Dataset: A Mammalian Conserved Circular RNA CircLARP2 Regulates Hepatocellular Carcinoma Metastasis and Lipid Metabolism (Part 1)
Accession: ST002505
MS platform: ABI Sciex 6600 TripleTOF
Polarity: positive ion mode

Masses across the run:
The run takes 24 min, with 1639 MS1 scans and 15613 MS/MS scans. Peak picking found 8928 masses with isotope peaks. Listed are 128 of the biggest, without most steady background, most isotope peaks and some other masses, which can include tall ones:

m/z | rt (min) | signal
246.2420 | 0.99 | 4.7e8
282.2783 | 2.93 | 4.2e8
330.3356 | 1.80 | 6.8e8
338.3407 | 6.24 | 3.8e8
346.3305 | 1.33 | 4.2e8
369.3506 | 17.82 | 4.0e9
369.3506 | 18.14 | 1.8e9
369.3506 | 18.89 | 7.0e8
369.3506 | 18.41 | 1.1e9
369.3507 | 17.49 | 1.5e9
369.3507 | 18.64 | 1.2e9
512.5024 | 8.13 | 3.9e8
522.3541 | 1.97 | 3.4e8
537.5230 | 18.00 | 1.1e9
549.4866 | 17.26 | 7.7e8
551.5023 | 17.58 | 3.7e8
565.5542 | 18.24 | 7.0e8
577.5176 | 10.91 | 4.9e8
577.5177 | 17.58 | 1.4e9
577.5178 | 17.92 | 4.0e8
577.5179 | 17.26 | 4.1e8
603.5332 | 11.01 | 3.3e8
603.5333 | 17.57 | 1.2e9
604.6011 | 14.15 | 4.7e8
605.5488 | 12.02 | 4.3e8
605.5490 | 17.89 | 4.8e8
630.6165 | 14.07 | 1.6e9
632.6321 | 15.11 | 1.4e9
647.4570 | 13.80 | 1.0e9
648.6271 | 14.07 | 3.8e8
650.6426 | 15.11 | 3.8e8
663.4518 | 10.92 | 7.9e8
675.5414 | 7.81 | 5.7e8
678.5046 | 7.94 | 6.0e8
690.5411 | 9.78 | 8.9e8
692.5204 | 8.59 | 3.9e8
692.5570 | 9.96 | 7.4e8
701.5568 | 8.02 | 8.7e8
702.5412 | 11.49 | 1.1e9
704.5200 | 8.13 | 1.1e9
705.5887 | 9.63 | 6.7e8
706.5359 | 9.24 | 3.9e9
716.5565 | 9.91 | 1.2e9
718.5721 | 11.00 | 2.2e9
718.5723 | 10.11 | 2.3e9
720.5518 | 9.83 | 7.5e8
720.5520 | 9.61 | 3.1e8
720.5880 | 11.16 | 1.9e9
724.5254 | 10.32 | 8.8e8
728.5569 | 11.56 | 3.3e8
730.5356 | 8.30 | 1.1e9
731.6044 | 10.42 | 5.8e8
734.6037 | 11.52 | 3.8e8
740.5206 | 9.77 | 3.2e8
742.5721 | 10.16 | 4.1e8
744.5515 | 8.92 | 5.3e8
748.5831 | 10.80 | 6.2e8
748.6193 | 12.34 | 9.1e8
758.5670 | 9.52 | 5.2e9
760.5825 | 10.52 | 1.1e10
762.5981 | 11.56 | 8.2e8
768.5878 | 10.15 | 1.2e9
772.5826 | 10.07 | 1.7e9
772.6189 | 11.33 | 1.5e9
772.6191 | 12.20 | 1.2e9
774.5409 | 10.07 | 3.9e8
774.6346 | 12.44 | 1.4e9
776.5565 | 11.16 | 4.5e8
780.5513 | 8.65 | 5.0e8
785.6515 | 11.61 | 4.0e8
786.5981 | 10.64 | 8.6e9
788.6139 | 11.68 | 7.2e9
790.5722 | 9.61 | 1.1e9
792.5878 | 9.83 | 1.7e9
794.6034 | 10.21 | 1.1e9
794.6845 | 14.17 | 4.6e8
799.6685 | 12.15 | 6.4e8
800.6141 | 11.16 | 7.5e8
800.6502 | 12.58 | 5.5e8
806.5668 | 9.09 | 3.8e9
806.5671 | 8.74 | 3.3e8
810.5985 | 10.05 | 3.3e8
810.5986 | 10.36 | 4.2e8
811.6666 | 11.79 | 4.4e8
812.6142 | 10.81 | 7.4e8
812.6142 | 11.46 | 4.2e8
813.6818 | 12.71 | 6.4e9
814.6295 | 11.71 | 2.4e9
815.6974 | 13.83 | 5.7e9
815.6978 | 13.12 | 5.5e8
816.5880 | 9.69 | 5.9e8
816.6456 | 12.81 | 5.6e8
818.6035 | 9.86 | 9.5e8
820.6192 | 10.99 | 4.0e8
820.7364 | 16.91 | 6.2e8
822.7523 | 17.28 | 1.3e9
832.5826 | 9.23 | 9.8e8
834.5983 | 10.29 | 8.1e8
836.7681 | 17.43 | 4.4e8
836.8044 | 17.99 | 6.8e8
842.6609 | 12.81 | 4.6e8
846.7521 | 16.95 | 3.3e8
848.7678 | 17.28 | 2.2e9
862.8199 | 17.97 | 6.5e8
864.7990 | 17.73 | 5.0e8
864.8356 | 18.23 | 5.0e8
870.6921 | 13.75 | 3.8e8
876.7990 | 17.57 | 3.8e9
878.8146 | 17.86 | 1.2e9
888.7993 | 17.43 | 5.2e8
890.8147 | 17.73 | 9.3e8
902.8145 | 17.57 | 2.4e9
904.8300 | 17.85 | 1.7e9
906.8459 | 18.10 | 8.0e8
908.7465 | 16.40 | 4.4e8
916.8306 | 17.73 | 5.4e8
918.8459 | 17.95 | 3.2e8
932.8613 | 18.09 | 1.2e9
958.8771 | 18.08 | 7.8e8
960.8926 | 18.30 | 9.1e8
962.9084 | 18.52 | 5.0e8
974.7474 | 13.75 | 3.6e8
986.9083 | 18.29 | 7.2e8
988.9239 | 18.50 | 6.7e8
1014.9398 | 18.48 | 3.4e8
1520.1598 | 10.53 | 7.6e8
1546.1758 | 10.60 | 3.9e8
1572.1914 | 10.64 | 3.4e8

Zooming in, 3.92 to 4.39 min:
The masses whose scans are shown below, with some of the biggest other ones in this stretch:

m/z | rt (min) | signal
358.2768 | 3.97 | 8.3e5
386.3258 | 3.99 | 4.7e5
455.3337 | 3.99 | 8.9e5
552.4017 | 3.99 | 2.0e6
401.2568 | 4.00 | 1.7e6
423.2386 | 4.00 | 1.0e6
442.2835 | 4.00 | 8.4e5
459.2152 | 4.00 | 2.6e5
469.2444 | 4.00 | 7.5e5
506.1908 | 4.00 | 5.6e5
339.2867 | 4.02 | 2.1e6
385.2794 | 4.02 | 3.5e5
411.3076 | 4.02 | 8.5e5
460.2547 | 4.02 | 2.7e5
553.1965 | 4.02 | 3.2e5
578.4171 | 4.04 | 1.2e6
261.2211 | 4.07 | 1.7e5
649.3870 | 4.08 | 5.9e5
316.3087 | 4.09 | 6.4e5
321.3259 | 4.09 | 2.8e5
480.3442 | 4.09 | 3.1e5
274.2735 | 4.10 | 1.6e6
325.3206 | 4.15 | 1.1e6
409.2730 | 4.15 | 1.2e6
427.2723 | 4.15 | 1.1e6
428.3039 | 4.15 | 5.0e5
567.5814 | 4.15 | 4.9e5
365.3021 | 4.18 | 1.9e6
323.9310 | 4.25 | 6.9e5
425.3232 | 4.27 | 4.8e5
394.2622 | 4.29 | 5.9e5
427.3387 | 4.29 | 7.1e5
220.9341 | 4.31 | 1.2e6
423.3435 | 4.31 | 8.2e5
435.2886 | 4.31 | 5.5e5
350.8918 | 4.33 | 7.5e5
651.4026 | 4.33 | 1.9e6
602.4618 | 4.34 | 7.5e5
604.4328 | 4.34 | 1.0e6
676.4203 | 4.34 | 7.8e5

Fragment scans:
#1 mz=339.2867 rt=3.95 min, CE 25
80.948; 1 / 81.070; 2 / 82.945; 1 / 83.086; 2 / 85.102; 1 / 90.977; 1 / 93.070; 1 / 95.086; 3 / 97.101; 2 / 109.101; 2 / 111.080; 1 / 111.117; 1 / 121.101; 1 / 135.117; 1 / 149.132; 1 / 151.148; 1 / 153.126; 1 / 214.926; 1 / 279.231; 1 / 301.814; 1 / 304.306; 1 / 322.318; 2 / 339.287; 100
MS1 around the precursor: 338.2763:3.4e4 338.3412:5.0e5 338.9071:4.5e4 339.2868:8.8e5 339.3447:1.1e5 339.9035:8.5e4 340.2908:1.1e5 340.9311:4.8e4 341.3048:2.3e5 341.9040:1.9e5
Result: By mass alone: 135.117 C10H15+, 121.101 C9H13+, 111.117 C8H15+, 111.080 C7H11O+, 109.101 C8H13+, 97.101 C7H13+, 95.086 C7H11+, 93.070 C7H9+, 83.086 C6H11+, 81.070 C6H9+.

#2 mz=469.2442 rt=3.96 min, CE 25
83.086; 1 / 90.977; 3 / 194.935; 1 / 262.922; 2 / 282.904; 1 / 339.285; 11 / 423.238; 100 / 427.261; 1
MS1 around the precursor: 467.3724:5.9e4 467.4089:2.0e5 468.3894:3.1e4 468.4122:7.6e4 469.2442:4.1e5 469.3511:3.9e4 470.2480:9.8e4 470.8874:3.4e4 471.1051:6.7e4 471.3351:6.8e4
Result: Ranked ion formulas (unconfirmed): C25H33N4O5+, score 0.13.

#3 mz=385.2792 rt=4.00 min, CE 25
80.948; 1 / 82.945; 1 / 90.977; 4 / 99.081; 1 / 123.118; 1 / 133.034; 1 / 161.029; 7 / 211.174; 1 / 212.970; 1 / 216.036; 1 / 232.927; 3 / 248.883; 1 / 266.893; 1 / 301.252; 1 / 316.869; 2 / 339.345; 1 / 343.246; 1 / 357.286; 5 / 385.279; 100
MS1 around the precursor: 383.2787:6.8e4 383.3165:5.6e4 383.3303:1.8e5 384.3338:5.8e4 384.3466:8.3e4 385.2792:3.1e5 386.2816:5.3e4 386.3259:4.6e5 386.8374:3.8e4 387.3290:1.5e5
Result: Neutral losses: CO to 357.286. By mass alone: 99.081 C6H11O+.

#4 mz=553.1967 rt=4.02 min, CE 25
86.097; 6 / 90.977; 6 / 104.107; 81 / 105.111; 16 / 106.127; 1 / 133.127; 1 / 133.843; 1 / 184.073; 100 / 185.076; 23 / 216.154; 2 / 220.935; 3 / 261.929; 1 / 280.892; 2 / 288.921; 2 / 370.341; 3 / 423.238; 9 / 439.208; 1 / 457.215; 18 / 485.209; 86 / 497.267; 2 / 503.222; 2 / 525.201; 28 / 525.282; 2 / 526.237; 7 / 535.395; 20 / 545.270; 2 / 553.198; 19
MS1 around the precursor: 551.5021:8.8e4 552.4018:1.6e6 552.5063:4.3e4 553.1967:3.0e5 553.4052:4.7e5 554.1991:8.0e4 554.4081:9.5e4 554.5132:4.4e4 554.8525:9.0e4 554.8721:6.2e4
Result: By mass alone: 104.107 C5H14NO+, 86.097 C5H12N+. Often a marker: 104.107 (choline); isomers are possible. Ranked ion formulas (unconfirmed): C27H34N2NaO7S+, score 0.33. The spectrum may be mixed.

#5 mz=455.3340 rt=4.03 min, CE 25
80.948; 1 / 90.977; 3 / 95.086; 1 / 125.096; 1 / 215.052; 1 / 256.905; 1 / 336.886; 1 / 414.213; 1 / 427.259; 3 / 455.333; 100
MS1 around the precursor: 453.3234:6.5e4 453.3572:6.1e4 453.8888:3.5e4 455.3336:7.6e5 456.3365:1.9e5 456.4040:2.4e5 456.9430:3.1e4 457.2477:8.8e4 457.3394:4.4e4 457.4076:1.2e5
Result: By mass alone: 125.096 C8H13O+, 95.086 C7H11+.

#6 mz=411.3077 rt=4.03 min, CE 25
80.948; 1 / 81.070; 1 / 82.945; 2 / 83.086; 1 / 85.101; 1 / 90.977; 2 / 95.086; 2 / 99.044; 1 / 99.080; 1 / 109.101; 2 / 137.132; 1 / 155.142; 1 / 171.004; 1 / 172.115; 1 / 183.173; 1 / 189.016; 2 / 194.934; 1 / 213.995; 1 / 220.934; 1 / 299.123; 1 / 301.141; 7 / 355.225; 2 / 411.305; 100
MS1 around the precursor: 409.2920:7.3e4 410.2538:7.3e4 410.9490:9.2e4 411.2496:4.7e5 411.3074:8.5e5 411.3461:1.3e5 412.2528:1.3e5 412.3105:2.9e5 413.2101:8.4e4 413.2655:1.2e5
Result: By mass alone: 109.101 C8H13+, 99.080 C6H11O+, 99.044 C5H7O2+, 95.086 C7H11+, 85.101 C6H13+, 81.070 C6H9+.

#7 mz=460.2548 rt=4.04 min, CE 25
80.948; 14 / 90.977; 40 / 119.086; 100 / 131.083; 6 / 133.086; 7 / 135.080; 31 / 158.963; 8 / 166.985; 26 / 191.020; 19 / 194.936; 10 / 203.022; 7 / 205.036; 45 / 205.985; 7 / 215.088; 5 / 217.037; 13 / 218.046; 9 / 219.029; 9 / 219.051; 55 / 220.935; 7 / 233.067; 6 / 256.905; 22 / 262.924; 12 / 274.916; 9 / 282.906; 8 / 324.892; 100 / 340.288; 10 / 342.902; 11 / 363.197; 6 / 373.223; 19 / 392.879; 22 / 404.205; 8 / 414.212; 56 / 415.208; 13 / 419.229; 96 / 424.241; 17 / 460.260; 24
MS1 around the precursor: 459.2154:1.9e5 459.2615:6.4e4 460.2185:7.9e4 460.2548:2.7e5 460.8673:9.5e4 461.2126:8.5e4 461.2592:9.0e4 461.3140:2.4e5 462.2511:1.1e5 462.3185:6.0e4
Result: By mass alone: 135.080 C9H11O+, 133.086 C6H13O3+, 119.086 C9H11+.

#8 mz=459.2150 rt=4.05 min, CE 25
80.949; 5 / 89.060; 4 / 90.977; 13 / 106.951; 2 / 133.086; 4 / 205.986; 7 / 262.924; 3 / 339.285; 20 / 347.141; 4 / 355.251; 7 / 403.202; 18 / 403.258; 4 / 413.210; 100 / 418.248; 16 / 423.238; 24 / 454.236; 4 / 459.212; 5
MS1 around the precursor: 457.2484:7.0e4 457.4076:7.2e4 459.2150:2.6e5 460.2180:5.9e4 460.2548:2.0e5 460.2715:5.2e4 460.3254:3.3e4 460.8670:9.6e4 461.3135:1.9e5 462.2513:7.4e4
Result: Neutral losses: CH2O2 to 413.210. Ranked ion formulas (unconfirmed): C24H32ClN4O3+, score 0.10.

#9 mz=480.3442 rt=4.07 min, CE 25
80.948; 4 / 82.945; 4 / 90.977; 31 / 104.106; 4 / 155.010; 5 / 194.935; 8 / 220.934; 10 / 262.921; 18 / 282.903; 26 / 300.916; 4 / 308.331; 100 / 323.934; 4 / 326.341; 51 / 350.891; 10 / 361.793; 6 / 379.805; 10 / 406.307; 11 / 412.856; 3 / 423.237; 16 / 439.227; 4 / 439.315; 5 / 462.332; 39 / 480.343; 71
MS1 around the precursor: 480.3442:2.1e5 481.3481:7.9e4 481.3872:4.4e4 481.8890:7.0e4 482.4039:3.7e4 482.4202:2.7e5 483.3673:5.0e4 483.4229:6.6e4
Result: Likely the lipid LPC O-16:1 (C24H50NO6P, [M+H]+). Confidence 0.72.
Peak assignments:
480.343 precursor
326.341 C21H44NO+
308.331 C21H42N+
155.010 C3H8O5P+

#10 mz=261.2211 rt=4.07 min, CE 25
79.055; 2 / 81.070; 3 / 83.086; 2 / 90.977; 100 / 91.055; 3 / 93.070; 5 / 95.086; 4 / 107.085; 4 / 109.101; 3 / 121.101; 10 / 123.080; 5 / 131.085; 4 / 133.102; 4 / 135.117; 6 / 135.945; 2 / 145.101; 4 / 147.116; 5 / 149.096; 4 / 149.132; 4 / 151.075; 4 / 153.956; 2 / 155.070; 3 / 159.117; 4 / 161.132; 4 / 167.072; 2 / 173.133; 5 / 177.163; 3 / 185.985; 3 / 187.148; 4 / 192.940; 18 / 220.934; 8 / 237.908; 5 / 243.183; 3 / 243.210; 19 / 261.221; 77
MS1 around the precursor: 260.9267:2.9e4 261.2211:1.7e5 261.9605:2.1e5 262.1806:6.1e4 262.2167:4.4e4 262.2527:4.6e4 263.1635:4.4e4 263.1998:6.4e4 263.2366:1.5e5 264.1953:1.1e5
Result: The ion is C18H29O+. May be an in-source fragment.

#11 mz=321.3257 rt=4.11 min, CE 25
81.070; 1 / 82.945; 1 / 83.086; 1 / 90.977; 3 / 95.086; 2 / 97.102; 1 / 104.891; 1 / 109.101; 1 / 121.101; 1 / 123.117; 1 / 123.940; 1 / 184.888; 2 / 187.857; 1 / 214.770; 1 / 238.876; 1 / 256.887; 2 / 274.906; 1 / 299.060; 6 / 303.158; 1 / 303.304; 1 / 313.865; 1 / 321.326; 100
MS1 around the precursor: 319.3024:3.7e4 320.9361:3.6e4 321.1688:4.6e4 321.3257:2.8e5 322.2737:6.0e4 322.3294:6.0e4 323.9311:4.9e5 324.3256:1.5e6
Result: By mass alone: 123.117 C9H15+, 121.101 C9H13+, 109.101 C8H13+, 97.102 C7H13+, 95.086 C7H11+, 83.086 C6H11+, 81.070 C6H9+.

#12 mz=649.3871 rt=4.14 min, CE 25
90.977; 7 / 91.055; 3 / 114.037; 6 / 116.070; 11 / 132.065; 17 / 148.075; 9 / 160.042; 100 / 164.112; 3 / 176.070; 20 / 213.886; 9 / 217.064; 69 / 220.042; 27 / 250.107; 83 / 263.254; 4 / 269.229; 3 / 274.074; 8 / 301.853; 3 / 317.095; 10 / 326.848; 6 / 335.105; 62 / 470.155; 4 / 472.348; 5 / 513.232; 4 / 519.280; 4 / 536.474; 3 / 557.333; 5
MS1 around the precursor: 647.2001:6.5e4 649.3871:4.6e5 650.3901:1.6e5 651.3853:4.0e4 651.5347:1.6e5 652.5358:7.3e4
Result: By mass alone: 148.075 C9H10NO+, 132.065 C5H10NO3+, 116.070 C5H10NO2+. Ranked ion formulas (unconfirmed): C35H57N2O7S+, score 0.49.

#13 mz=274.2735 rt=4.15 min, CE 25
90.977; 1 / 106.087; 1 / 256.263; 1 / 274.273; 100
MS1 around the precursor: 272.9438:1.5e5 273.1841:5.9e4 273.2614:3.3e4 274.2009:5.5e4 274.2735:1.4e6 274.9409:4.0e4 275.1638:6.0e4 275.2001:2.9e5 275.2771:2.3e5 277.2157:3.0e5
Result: The ion is C16H36NO2+. Confidence 1.00.
Peak assignments:
274.273 precursor
256.263 C16H34NO+ loss of H2O
106.087 C4H12NO2+

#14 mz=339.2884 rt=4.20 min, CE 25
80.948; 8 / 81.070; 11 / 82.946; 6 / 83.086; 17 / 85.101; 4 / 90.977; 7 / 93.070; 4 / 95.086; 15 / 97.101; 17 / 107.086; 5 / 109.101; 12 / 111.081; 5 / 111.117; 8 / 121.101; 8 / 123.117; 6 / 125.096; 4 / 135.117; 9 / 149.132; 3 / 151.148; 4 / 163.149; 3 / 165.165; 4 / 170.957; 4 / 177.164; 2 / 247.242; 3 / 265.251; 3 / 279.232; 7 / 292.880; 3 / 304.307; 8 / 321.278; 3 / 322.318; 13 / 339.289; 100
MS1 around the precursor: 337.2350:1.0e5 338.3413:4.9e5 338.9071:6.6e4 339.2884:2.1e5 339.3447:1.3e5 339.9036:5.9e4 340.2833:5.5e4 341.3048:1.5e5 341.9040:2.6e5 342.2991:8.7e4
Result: The ion is C21H39O3+. Confidence 1.00.
Peak assignments:
339.289 precursor
279.232 C18H31O2+ loss of C3H8O
247.242 C18H31+ loss of C3H8O3
177.164 C13H21+
165.165 C12H21+
163.149 C12H19+
151.148 C11H19+
149.132 C11H17+
135.117 C10H15+
125.096 C8H13O+
123.117 C9H15+
121.101 C9H13+
111.117 C8H15+
111.081 C7H11O+
109.101 C8H13+
107.086 C8H11+
97.101 C7H13+
95.086 C7H11+
93.070 C7H9+
85.101 C6H13+
83.086 C6H11+
81.070 C6H9+

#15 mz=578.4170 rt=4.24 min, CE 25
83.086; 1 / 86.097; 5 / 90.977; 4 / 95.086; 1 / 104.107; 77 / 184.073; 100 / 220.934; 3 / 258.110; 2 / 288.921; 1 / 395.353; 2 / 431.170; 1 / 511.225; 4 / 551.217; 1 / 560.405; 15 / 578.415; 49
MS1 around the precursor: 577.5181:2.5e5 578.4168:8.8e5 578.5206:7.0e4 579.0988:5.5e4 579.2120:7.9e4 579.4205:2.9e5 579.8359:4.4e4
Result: Level 3: LPC 22:1 | C30H60NO7P | [M+H]+.
Peak assignments:
578.415 precursor
184.073 C5H15NO4P+
104.107 C5H14NO+
86.097 C5H12N+

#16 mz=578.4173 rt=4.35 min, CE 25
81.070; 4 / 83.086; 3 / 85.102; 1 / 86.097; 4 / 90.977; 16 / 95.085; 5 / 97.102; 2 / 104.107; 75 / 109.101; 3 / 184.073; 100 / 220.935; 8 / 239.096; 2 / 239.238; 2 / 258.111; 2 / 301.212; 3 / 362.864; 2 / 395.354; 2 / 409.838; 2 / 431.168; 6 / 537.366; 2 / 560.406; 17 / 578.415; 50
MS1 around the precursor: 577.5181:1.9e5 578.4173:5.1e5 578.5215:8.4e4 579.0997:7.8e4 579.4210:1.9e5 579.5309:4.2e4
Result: Level 3: LPC 22:1 | C30H60NO7P | [M+H]+.
Peak assignments:
578.415 precursor
560.406 C30H59NO6P+ loss of H2O
184.073 C5H15NO4P+
104.107 C5H14NO+
95.085 C7H11+
86.097 C5H12N+

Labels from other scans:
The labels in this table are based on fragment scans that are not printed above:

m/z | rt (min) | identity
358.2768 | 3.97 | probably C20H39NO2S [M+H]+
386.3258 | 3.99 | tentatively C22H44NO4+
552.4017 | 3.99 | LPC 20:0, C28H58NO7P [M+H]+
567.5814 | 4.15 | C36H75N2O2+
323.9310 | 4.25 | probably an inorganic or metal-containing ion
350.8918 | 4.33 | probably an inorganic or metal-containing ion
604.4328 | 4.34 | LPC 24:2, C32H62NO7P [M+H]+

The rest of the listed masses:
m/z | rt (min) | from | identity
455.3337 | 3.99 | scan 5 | unknown
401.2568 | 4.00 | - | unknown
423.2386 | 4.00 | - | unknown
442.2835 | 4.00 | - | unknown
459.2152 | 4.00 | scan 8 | unknown
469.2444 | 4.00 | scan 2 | unknown
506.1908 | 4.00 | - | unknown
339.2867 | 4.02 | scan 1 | unknown
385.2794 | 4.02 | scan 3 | unknown
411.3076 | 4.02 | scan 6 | unknown
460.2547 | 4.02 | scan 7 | unknown
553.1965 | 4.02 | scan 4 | unknown
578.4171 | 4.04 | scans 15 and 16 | LPC 22:1, C30H60NO7P [M+H]+
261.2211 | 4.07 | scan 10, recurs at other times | probably C18H29O+ (perhaps background, or a peak's tail)
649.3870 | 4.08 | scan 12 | unknown
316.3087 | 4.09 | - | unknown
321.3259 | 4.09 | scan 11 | unknown
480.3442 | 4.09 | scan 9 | likely LPC O-16:1, C24H50NO6P [M+H]+
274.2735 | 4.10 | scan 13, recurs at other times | C16H36NO2+ (perhaps background, or a peak's tail)
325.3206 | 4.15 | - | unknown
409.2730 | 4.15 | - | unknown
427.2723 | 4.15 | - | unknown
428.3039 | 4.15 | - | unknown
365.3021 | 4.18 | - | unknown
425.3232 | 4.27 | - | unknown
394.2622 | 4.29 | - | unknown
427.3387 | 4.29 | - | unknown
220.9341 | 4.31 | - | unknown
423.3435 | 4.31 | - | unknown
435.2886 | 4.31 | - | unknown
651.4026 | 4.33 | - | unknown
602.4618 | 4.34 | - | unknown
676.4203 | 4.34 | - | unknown